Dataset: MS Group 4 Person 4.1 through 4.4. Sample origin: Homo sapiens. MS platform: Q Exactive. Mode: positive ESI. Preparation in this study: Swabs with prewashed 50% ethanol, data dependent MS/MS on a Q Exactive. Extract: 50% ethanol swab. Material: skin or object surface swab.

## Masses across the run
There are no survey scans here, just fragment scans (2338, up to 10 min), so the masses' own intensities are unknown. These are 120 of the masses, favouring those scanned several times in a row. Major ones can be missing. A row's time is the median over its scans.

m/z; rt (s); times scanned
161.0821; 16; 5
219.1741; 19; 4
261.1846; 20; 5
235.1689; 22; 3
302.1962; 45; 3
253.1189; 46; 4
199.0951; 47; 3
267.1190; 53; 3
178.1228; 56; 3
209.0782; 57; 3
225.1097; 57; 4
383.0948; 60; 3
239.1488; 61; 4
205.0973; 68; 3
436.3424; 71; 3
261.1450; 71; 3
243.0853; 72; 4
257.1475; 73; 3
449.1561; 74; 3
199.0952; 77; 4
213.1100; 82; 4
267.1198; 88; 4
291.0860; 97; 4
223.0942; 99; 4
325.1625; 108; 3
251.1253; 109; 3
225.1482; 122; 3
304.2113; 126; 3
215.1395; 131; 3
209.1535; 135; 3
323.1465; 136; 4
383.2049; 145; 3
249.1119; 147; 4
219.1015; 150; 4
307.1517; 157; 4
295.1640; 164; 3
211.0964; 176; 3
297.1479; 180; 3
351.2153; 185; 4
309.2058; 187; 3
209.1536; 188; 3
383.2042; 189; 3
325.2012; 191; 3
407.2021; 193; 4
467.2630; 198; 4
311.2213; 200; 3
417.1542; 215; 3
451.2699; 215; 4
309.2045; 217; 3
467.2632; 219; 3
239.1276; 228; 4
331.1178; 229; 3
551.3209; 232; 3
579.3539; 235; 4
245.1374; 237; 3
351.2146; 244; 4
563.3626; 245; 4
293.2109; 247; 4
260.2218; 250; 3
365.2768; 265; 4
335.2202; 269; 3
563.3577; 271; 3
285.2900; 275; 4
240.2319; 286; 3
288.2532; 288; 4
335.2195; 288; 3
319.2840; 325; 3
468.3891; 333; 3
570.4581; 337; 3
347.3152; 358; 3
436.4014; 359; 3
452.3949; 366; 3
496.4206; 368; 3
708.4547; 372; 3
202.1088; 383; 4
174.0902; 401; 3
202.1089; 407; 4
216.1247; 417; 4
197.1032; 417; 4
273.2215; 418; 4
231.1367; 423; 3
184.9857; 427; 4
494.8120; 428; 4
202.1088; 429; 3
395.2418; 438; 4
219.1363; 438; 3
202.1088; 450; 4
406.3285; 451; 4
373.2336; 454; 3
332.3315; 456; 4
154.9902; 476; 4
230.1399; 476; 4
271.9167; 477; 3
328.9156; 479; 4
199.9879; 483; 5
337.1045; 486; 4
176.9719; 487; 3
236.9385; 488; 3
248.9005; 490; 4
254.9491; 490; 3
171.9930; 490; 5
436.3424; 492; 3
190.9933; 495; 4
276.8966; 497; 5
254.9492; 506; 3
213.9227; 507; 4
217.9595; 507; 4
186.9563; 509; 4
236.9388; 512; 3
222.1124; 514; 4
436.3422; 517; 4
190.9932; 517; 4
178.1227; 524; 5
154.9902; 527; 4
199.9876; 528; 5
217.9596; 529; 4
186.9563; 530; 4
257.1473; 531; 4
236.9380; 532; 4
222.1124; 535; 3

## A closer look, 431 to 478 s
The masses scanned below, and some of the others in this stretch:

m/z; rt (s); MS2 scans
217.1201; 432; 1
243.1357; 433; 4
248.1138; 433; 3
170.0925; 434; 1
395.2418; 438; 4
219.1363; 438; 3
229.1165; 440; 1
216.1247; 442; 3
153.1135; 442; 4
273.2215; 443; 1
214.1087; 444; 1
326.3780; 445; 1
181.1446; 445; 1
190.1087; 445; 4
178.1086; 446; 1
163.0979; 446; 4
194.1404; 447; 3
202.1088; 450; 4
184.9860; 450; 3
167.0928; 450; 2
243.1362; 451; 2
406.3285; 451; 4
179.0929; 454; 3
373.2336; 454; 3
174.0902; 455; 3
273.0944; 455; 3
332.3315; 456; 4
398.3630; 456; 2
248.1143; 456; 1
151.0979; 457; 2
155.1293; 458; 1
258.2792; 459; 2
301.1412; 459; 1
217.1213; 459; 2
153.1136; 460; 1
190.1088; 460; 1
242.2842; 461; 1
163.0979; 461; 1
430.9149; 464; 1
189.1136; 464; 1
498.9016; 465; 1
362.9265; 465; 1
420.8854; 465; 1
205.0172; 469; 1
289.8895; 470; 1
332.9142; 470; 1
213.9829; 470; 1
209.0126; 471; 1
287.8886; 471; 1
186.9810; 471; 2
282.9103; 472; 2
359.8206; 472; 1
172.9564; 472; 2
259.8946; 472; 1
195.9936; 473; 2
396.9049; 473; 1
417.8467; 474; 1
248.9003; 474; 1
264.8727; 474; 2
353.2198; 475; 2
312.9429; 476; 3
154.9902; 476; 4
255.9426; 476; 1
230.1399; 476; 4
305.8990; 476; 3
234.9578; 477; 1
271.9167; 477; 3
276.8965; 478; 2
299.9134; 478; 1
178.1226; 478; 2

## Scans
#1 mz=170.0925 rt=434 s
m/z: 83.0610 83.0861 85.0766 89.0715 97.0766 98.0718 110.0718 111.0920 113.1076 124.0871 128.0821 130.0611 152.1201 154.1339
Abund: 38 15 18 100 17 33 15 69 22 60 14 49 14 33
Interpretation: Ion C7H12N3O2+, likely [M+H]+ of C7H11N3O2; structure open. Confidence 0.82.
Assigned peaks: 83.0610: C4H7N2+ (C3H5NO2 lost); 83.0861: C6H11+ (CHN3O2 lost); 85.0766: C4H9N2+ (C3H3NO2 lost); 89.0715: C3H9N2O+ (C4H3NO lost); 97.0766: C5H9N2+ (C2H3NO2 lost); 98.0718: C4H8N3+ (C3H4O2 lost); 110.0718: C5H8N3+ (C2H4O2 lost); 111.0920: C6H11N2+ (CHNO2 lost); 124.0871: C6H10N3+ (CH2O2 lost); 128.0821: C5H10N3O+ (C2H2O lost); 130.0611: C4H8N3O2+ (C3H4 lost)

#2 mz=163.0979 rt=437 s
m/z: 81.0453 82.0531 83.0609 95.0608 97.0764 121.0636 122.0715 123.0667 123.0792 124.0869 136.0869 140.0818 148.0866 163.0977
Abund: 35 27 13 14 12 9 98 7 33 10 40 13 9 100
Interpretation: The ion is C8H11N4+. Confidence 1.00.
Assigned peaks: 81.0453: C4H5N2+ (C4H6N2 lost); 83.0609: C4H7N2+ (C4H4N2 lost); 95.0608: C5H7N2+ (C3H4N2 lost); 97.0764: C5H9N2+ (C3H2N2 lost); 122.0715: C6H8N3+ (C2H3N lost); 123.0667: C5H7N4+ (C3H4 lost); 123.0792: C6H9N3+•; 124.0869: C6H10N3+ (C2HN lost); 136.0869: C7H10N3+ (HCN lost); 163.0977: C8H11N4+ precursor

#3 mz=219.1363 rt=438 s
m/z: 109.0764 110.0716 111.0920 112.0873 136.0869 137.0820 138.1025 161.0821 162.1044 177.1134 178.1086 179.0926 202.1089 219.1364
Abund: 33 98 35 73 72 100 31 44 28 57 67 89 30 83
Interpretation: The ion is C10H15N6+. Confidence 0.97.
Assigned peaks: 109.0764: C6H9N2+ (C4H6N4 lost); 110.0716: C5H8N3+ (C5H7N3 lost); 111.0920: C6H11N2+ (C4H4N4 lost); 112.0873: C5H10N3+ (C5H5N3 lost); 136.0869: C7H10N3+ (C3H5N3 lost); 137.0820: C6H9N4+ (C4H6N2 lost); 138.1025: C7H12N3+ (C3H3N3 lost); 161.0821: C8H9N4+ (C2H6N2 lost); 178.1086: C8H12N5+ (C2H3N lost); 202.1089: C10H12N5+ (NH3 lost); 219.1364: C10H15N6+ precursor

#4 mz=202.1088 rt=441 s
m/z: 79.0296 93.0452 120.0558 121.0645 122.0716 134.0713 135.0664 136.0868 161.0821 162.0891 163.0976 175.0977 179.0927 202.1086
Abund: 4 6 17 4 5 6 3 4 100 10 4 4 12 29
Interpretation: The ion is C10H12N5+. Confidence 0.99.
Assigned peaks: 79.0296: C4H3N2+ (C6H9N3 lost); 93.0452: C5H5N2+ (C5H7N3 lost); 120.0558: C6H6N3+ (C4H6N2 lost); 122.0716: C6H8N3+ (C4H4N2 lost); 134.0713: C7H8N3+ (C3H4N2 lost); 161.0821: C8H9N4+ (C2H3N lost); 163.0976: C8H11N4+ (C2HN lost); 202.1086: C10H12N5+ precursor

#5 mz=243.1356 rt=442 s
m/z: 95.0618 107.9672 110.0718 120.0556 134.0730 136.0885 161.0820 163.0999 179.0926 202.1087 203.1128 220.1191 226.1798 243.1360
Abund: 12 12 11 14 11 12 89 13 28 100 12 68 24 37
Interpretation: The ion is C12H15N6+. Another ion of the same compound would help confirm this. Confidence 0.97.
Assigned peaks: 110.0718: C5H8N3+ (C7H7N3 lost); 120.0556: C6H6N3+ (C6H9N3 lost); 161.0820: C8H9N4+ (C4H6N2 lost); 202.1087: C10H12N5+ (C2H3N lost); 243.1360: C12H15N6+ precursor

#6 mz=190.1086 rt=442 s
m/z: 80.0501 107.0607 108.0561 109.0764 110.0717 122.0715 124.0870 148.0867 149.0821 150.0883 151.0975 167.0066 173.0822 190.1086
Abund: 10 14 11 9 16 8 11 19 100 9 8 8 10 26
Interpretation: The ion is C9H12N5+. Confidence 0.97.
Assigned peaks: 80.0501: C5H6N+ (C4H6N4 lost); 107.0607: C6H7N2+ (C3H5N3 lost); 108.0561: C5H6N3+ (C4H6N2 lost); 109.0764: C6H9N2+ (C3H3N3 lost); 110.0717: C5H8N3+ (C4H4N2 lost); 122.0715: C6H8N3+ (C3H4N2 lost); 124.0870: C6H10N3+ (C3H2N2 lost); 148.0867: C8H10N3+ (CH2N2 lost); 149.0821: C7H9N4+ (C2H3N lost); 151.0975: C7H11N4+ (C2HN lost); 173.0822: C9H9N4+ (NH3 lost); 190.1086: C9H12N5+ precursor

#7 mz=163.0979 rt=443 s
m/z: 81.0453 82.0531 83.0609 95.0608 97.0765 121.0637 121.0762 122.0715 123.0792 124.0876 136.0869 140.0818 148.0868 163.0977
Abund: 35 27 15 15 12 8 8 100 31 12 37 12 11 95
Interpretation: The ion is C8H11N4+. Confidence 1.00.
Assigned peaks: 81.0453: C4H5N2+ (C4H6N2 lost); 83.0609: C4H7N2+ (C4H4N2 lost); 95.0608: C5H7N2+ (C3H4N2 lost); 97.0765: C5H9N2+ (C3H2N2 lost); 121.0762: C7H9N2+ (CH2N2 lost); 122.0715: C6H8N3+ (C2H3N lost); 123.0792: C6H9N3+•; 124.0876: C6H10N3+ (C2HN lost); 136.0869: C7H10N3+ (HCN lost); 163.0977: C8H11N4+ precursor

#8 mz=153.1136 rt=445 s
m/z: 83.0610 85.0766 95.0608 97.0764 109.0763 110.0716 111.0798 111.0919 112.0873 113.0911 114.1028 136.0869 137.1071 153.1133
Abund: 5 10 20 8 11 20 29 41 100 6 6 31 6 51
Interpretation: The ion is C7H13N4+. Confidence 1.00.
Assigned peaks: 83.0610: C4H7N2+ (C3H6N2 lost); 85.0766: C4H9N2+ (C3H4N2 lost); 95.0608: C5H7N2+ (C2H6N2 lost); 97.0764: C5H9N2+ (C2H4N2 lost); 109.0763: C6H9N2+ (CH4N2 lost); 110.0716: C5H8N3+ (C2H5N lost); 111.0919: C6H11N2+ (CH2N2 lost); 112.0873: C5H10N3+ (C2H3N lost); 114.1028: C5H12N3+ (C2HN lost); 136.0869: C7H10N3+ (NH3 lost); 153.1133: C7H13N4+ precursor

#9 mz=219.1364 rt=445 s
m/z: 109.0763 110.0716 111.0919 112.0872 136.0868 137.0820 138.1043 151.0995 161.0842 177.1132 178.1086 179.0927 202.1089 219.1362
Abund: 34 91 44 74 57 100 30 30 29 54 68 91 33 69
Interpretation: The ion is C10H15N6+. Confidence 0.97.
Assigned peaks: 109.0763: C6H9N2+ (C4H6N4 lost); 110.0716: C5H8N3+ (C5H7N3 lost); 111.0919: C6H11N2+ (C4H4N4 lost); 112.0872: C5H10N3+ (C5H5N3 lost); 136.0868: C7H10N3+ (C3H5N3 lost); 137.0820: C6H9N4+ (C4H6N2 lost); 178.1086: C8H12N5+ (C2H3N lost); 202.1089: C10H12N5+ (NH3 lost); 219.1362: C10H15N6+ precursor

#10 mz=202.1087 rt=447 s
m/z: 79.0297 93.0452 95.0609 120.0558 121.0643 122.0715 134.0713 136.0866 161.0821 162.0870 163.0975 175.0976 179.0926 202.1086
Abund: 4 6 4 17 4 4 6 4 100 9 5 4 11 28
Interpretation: The ion is C10H12N5+. Confidence 0.99.
Assigned peaks: 79.0297: C4H3N2+ (C6H9N3 lost); 93.0452: C5H5N2+ (C5H7N3 lost); 95.0609: C5H7N2+ (C5H5N3 lost); 120.0558: C6H6N3+ (C4H6N2 lost); 122.0715: C6H8N3+ (C4H4N2 lost); 134.0713: C7H8N3+ (C3H4N2 lost); 161.0821: C8H9N4+ (C2H3N lost); 163.0975: C8H11N4+ (C2HN lost); 202.1086: C10H12N5+ precursor

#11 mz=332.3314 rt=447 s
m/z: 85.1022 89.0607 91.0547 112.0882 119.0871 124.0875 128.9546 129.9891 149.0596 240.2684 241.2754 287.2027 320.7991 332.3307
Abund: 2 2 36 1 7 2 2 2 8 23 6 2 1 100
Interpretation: [M]+ of C23H42N; probably Benzyl-dimethyl-tetradecylammonium, CCCCCCCCCCCCCC[N+](C)(C)Cc1ccccc1 or a near isomer. Confidence 0.90. Likely class: Benzene and substituted derivatives. A better scan would help confirm this.
Assigned peaks: 85.1022: C6H13+; 91.0547: C7H7+; 240.2684: C16H34N+ (C7H8 lost); 332.3307: C23H42N+ precursor

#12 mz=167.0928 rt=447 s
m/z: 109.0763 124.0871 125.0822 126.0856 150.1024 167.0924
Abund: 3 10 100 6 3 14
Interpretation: Ion C7H11N4O+, likely [M+H]+ of C7H10N4O; structure open. Confidence 0.95. Likely class: Organonitrogen compounds.
Possible structures for C7H10N4O [M+H]+ (probability): 6% CC(=O)Nc1nc(C)nc(C)n1 (in silico); 5% CC(=O)Nc1nnc(C)c(C)n1 (in silico); 4% N-[6-(methylamino)pyrimidin-4-yl]acetamide, CNc1cc(NC(C)=O)ncn1; 85% other
Assigned peaks: 124.0871: C6H10N3+ (HNCO lost); 125.0822: C5H9N4+ (C2H2O lost); 167.0924: C7H11N4O+ precursor

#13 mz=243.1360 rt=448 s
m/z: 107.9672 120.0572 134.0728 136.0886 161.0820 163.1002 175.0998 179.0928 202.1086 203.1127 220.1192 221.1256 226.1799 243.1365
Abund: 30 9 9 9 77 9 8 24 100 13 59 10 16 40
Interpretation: The ion is C12H15N6+. Another ion of the same compound would help confirm this. Confidence 0.94.
Assigned peaks: 161.0820: C8H9N4+ (C4H6N2 lost); 202.1086: C10H12N5+ (C2H3N lost); 243.1365: C12H15N6+ precursor

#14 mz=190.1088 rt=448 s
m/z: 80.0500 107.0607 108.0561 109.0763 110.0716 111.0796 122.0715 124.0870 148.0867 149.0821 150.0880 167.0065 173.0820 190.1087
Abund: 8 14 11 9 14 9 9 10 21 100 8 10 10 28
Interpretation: The ion is C9H12N5+. Confidence 0.97.
Assigned peaks: 80.0500: C5H6N+ (C4H6N4 lost); 107.0607: C6H7N2+ (C3H5N3 lost); 108.0561: C5H6N3+ (C4H6N2 lost); 109.0763: C6H9N2+ (C3H3N3 lost); 110.0716: C5H8N3+ (C4H4N2 lost); 122.0715: C6H8N3+ (C3H4N2 lost); 124.0870: C6H10N3+ (C3H2N2 lost); 148.0867: C8H10N3+ (CH2N2 lost); 149.0821: C7H9N4+ (C2H3N lost); 173.0820: C9H9N4+ (NH3 lost); 190.1087: C9H12N5+ precursor

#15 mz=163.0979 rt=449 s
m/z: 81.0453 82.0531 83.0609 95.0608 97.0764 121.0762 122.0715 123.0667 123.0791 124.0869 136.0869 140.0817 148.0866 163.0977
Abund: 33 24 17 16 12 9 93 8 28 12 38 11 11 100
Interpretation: The ion is C8H11N4+. Confidence 1.00.
Assigned peaks: 81.0453: C4H5N2+ (C4H6N2 lost); 83.0609: C4H7N2+ (C4H4N2 lost); 95.0608: C5H7N2+ (C3H4N2 lost); 97.0764: C5H9N2+ (C3H2N2 lost); 121.0762: C7H9N2+ (CH2N2 lost); 122.0715: C6H8N3+ (C2H3N lost); 123.0667: C5H7N4+ (C3H4 lost); 123.0791: C6H9N3+•; 124.0869: C6H10N3+ (C2HN lost); 136.0869: C7H10N3+ (HCN lost); 163.0977: C8H11N4+ precursor

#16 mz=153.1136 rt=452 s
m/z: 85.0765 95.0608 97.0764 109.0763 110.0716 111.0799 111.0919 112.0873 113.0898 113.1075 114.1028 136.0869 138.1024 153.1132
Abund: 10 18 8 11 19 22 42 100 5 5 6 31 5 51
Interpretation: The ion is C7H13N4+. Confidence 1.00.
Assigned peaks: 85.0765: C4H9N2+ (C3H4N2 lost); 95.0608: C5H7N2+ (C2H6N2 lost); 97.0764: C5H9N2+ (C2H4N2 lost); 109.0763: C6H9N2+ (CH4N2 lost); 110.0716: C5H8N3+ (C2H5N lost); 111.0919: C6H11N2+ (CH2N2 lost); 112.0873: C5H10N3+ (C2H3N lost); 113.1075: C6H13N2+ (CN2 lost); 114.1028: C5H12N3+ (C2HN lost); 136.0869: C7H10N3+ (NH3 lost); 153.1132: C7H13N4+ precursor

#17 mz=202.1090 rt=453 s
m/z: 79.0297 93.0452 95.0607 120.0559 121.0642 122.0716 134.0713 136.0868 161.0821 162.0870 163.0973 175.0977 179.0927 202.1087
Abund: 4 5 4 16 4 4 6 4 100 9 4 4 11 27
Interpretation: The ion is C10H12N5+. Confidence 0.99.
Assigned peaks: 79.0297: C4H3N2+ (C6H9N3 lost); 93.0452: C5H5N2+ (C5H7N3 lost); 120.0559: C6H6N3+ (C4H6N2 lost); 134.0713: C7H8N3+ (C3H4N2 lost); 161.0821: C8H9N4+ (C2H3N lost); 163.0973: C8H11N4+ (C2HN lost); 175.0977: C9H11N4+ (HCN lost); 202.1087: C10H12N5+ precursor

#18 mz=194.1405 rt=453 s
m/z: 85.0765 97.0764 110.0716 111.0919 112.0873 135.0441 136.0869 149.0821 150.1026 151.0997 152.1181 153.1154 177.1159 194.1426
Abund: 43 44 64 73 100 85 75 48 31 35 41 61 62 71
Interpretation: The ion is C9H16N5+. Confidence 0.99.
Assigned peaks: 85.0765: C4H9N2+ (C5H7N3 lost); 97.0764: C5H9N2+ (C4H7N3 lost); 110.0716: C5H8N3+ (C4H8N2 lost); 111.0919: C6H11N2+ (C3H5N3 lost); 112.0873: C5H10N3+ (C4H6N2 lost); 136.0869: C7H10N3+ (C2H6N2 lost); 149.0821: C7H9N4+ (C2H7N lost); 150.1026: C8H12N3+ (CH4N2 lost); 152.1181: C8H14N3+ (CH2N2 lost)

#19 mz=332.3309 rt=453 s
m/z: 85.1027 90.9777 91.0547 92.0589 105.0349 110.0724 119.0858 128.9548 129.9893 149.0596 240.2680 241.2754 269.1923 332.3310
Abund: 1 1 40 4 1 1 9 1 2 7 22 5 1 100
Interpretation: The ion is C23H42N+. Confidence 1.00. Likely class: Benzene and substituted derivatives.
Assigned peaks: 91.0547: C7H7+; 119.0858: C9H11+; 240.2680: C16H34N+ (C7H8 lost); 332.3310: C23H42N+ precursor

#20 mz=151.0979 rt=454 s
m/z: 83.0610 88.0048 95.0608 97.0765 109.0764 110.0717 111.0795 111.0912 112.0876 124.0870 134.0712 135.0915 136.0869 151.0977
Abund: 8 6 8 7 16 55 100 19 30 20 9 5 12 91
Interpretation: The ion is C7H11N4+. Confidence 0.99.
Assigned peaks: 83.0610: C4H7N2+ (C3H4N2 lost); 95.0608: C5H7N2+ (C2H4N2 lost); 97.0765: C5H9N2+ (C2H2N2 lost); 109.0764: C6H9N2+ (CH2N2 lost); 110.0717: C5H8N3+ (C2H3N lost); 111.0912: C6H11N2+ (CN2 lost); 112.0876: C5H10N3+ (C2HN lost); 124.0870: C6H10N3+ (HCN lost); 134.0712: C7H8N3+ (NH3 lost); 151.0977: C7H11N4+ precursor

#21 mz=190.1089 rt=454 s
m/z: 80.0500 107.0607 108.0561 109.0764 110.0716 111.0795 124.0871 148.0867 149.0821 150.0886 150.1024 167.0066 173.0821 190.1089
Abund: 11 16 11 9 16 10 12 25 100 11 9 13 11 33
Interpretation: The ion is C9H12N5+. Confidence 0.97.
Assigned peaks: 80.0500: C5H6N+ (C4H6N4 lost); 107.0607: C6H7N2+ (C3H5N3 lost); 108.0561: C5H6N3+ (C4H6N2 lost); 109.0764: C6H9N2+ (C3H3N3 lost); 110.0716: C5H8N3+ (C4H4N2 lost); 124.0871: C6H10N3+ (C3H2N2 lost); 148.0867: C8H10N3+ (CH2N2 lost); 149.0821: C7H9N4+ (C2H3N lost); 150.1024: C8H12N3+ (CN2 lost); 173.0821: C9H9N4+ (NH3 lost); 190.1089: C9H12N5+ precursor

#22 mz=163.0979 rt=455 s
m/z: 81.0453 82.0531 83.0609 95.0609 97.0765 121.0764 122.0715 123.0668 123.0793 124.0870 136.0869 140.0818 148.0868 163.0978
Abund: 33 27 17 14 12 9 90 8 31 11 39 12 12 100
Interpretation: The ion is C8H11N4+. Confidence 1.00.
Assigned peaks: 81.0453: C4H5N2+ (C4H6N2 lost); 83.0609: C4H7N2+ (C4H4N2 lost); 95.0609: C5H7N2+ (C3H4N2 lost); 97.0765: C5H9N2+ (C3H2N2 lost); 121.0764: C7H9N2+ (CH2N2 lost); 122.0715: C6H8N3+ (C2H3N lost); 123.0668: C5H7N4+ (C3H4 lost); 123.0793: C6H9N3+•; 124.0870: C6H10N3+ (C2HN lost); 136.0869: C7H10N3+ (HCN lost); 163.0978: C8H11N4+ precursor

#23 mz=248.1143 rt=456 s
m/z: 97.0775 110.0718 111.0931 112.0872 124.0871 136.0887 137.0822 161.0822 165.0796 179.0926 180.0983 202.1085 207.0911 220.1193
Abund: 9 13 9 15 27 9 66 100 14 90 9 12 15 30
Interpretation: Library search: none. Candidate ion formulas, none certain: C11H14N5O2+ 0.89. Top candidate: [M+H]+ of C11H13N5O2. If C11H14N5O2+: assigned ions: 220.1193 C10H14N5O+, 202.1085 C10H12N5+, 179.0926 C8H11N4O+, 161.0822 C8H9N4+, 137.0822 C6H9N4+, 124.0871 C6H10N3+, 112.0872 C5H10N3+, 110.0718 C5H8N3+. Mass differences fit CO to 220.1193, CH2O2 to 202.1085.

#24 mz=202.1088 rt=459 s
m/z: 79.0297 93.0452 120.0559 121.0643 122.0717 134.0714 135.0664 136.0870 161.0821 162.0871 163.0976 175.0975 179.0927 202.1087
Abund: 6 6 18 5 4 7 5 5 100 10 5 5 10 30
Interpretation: The ion is C10H12N5+. Confidence 0.99.
Assigned peaks: 79.0297: C4H3N2+ (C6H9N3 lost); 93.0452: C5H5N2+ (C5H7N3 lost); 120.0559: C6H6N3+ (C4H6N2 lost); 122.0717: C6H8N3+ (C4H4N2 lost); 134.0714: C7H8N3+ (C3H4N2 lost); 135.0664: C6H7N4+ (C4H5N lost); 136.0870: C7H10N3+ (C3H2N2 lost); 161.0821: C8H9N4+ (C2H3N lost); 163.0976: C8H11N4+ (C2HN lost); 175.0975: C9H11N4+ (HCN lost); 202.1087: C10H12N5+ precursor

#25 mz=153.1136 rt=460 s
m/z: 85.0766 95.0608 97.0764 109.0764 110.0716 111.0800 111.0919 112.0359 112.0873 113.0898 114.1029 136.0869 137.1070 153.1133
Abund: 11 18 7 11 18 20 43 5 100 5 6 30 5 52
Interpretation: The ion is C7H13N4+. Confidence 1.00.
Assigned peaks: 85.0766: C4H9N2+ (C3H4N2 lost); 95.0608: C5H7N2+ (C2H6N2 lost); 97.0764: C5H9N2+ (C2H4N2 lost); 109.0764: C6H9N2+ (CH4N2 lost); 110.0716: C5H8N3+ (C2H5N lost); 111.0919: C6H11N2+ (CH2N2 lost); 112.0873: C5H10N3+ (C2H3N lost); 114.1029: C5H12N3+ (C2HN lost); 136.0869: C7H10N3+ (NH3 lost); 153.1133: C7H13N4+ precursor

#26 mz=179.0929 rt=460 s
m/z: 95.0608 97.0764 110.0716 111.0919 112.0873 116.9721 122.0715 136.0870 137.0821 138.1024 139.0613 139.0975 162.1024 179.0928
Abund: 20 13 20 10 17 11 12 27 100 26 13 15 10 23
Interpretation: The ion is C8H11N4O+. Confidence 0.96.
Assigned peaks: 95.0608: C5H7N2+ (C3H4N2O lost); 97.0764: C5H9N2+ (C3H2N2O lost); 110.0716: C5H8N3+ (C3H3NO lost); 111.0919: C6H11N2+ (C2N2O lost); 112.0873: C5H10N3+ (C3HNO lost); 122.0715: C6H8N3+ (C2H3NO lost); 136.0870: C7H10N3+ (HNCO lost); 137.0821: C6H9N4+ (C2H2O lost); 139.0613: C5H7N4O+ (C3H4 lost); 179.0928: C8H11N4O+ precursor

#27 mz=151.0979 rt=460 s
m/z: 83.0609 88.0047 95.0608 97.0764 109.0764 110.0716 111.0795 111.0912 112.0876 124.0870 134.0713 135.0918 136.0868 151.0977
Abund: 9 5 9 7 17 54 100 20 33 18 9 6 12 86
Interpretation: The ion is C7H11N4+. Confidence 0.99.
Assigned peaks: 83.0609: C4H7N2+ (C3H4N2 lost); 95.0608: C5H7N2+ (C2H4N2 lost); 97.0764: C5H9N2+ (C2H2N2 lost); 109.0764: C6H9N2+ (CH2N2 lost); 110.0716: C5H8N3+ (C2H3N lost); 111.0912: C6H11N2+ (CN2 lost); 112.0876: C5H10N3+ (C2HN lost); 124.0870: C6H10N3+ (HCN lost); 134.0713: C7H8N3+ (NH3 lost); 151.0977: C7H11N4+ precursor

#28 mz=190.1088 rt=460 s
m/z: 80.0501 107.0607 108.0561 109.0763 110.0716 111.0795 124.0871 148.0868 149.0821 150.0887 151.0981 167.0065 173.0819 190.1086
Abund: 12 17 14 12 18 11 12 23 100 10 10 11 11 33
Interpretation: The ion is C9H12N5+. Confidence 0.97.
Assigned peaks: 80.0501: C5H6N+ (C4H6N4 lost); 107.0607: C6H7N2+ (C3H5N3 lost); 108.0561: C5H6N3+ (C4H6N2 lost); 109.0763: C6H9N2+ (C3H3N3 lost); 110.0716: C5H8N3+ (C4H4N2 lost); 124.0871: C6H10N3+ (C3H2N2 lost); 148.0868: C8H10N3+ (CH2N2 lost); 149.0821: C7H9N4+ (C2H3N lost); 151.0981: C7H11N4+ (C2HN lost); 173.0819: C9H9N4+ (NH3 lost); 190.1086: C9H12N5+ precursor

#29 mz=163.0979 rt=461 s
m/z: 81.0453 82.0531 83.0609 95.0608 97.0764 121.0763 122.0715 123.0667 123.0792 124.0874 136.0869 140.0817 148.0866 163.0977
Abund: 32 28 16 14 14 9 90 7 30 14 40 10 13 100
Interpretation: The ion is C8H11N4+. Confidence 1.00.
Assigned peaks: 81.0453: C4H5N2+ (C4H6N2 lost); 83.0609: C4H7N2+ (C4H4N2 lost); 95.0608: C5H7N2+ (C3H4N2 lost); 97.0764: C5H9N2+ (C3H2N2 lost); 121.0763: C7H9N2+ (CH2N2 lost); 122.0715: C6H8N3+ (C2H3N lost); 123.0667: C5H7N4+ (C3H4 lost); 123.0792: C6H9N3+•; 124.0874: C6H10N3+ (C2HN lost); 136.0869: C7H10N3+ (HCN lost); 163.0977: C8H11N4+ precursor

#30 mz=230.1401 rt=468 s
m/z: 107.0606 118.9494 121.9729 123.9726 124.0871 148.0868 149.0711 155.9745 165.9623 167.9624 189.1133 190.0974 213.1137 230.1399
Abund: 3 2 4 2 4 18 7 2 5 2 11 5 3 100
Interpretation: The ion is C12H16N5+. Confidence 0.94.
Assigned peaks: 107.0606: C6H7N2+ (C6H9N3 lost); 124.0871: C6H10N3+ (C6H6N2 lost); 148.0868: C8H10N3+ (C4H6N2 lost); 189.1133: C10H13N4+ (C2H3N lost); 213.1137: C12H13N4+ (NH3 lost); 230.1399: C12H16N5+ precursor

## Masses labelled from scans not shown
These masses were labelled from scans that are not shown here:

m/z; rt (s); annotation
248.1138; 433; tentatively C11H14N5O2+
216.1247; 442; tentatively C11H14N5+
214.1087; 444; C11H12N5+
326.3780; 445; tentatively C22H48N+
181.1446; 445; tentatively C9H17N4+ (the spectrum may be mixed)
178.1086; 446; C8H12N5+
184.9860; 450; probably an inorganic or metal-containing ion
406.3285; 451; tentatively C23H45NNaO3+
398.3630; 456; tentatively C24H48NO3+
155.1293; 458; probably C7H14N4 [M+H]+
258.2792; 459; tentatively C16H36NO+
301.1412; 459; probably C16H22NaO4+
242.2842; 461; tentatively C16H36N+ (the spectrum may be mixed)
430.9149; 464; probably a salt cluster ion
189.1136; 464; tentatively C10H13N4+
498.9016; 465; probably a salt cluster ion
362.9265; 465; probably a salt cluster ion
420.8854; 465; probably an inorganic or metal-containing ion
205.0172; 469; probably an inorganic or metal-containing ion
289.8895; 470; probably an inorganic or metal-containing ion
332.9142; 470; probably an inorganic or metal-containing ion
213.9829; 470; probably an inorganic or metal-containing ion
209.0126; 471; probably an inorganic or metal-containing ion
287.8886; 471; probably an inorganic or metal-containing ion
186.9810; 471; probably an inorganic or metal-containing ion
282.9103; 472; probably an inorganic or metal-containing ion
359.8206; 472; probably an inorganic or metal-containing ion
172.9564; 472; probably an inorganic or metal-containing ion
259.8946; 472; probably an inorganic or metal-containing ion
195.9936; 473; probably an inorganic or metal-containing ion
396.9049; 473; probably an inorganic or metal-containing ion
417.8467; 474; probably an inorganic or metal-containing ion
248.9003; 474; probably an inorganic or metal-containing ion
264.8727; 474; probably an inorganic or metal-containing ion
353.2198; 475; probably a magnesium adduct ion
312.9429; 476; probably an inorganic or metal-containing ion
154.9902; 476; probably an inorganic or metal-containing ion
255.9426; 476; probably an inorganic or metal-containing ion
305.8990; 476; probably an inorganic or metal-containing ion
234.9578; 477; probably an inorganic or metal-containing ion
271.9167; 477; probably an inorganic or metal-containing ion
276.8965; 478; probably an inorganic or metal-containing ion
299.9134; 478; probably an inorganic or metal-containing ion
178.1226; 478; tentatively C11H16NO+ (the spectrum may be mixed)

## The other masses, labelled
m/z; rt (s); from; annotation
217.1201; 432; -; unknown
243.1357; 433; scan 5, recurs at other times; probably C12H15N6+ (perhaps background, or a peak's tail)
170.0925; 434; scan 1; probably C7H11N3O2 [M+H]+
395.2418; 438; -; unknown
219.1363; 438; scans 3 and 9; C10H15N6+
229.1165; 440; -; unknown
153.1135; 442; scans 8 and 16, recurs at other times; C7H13N4+ (perhaps background, or a peak's tail)
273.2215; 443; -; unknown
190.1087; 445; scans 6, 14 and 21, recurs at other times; C9H12N5+ (perhaps background, or a peak's tail)
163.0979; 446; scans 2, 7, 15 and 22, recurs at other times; C8H11N4+ (perhaps background, or a peak's tail)
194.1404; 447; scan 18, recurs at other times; C9H16N5+ (perhaps background, or a peak's tail)
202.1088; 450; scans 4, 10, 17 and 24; C10H12N5+
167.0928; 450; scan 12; probably C7H10N4O [M+H]+
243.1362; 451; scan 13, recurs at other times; probably C12H15N6+ (perhaps background, or a peak's tail)
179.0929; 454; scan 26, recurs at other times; C8H11N4O+ (perhaps background, or a peak's tail)
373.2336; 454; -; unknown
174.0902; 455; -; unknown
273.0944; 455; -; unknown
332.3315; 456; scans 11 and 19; likely Benzyl-dimethyl-tetradecylammonium or an isomer, C23H42N [M]+, usually a lab contaminant
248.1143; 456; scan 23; unknown
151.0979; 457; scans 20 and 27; C7H11N4+
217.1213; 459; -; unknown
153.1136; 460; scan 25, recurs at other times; C7H13N4+ (perhaps background, or a peak's tail)
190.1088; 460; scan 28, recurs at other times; C9H12N5+ (perhaps background, or a peak's tail)
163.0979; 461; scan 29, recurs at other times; C8H11N4+ (perhaps background, or a peak's tail)
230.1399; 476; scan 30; C12H16N5+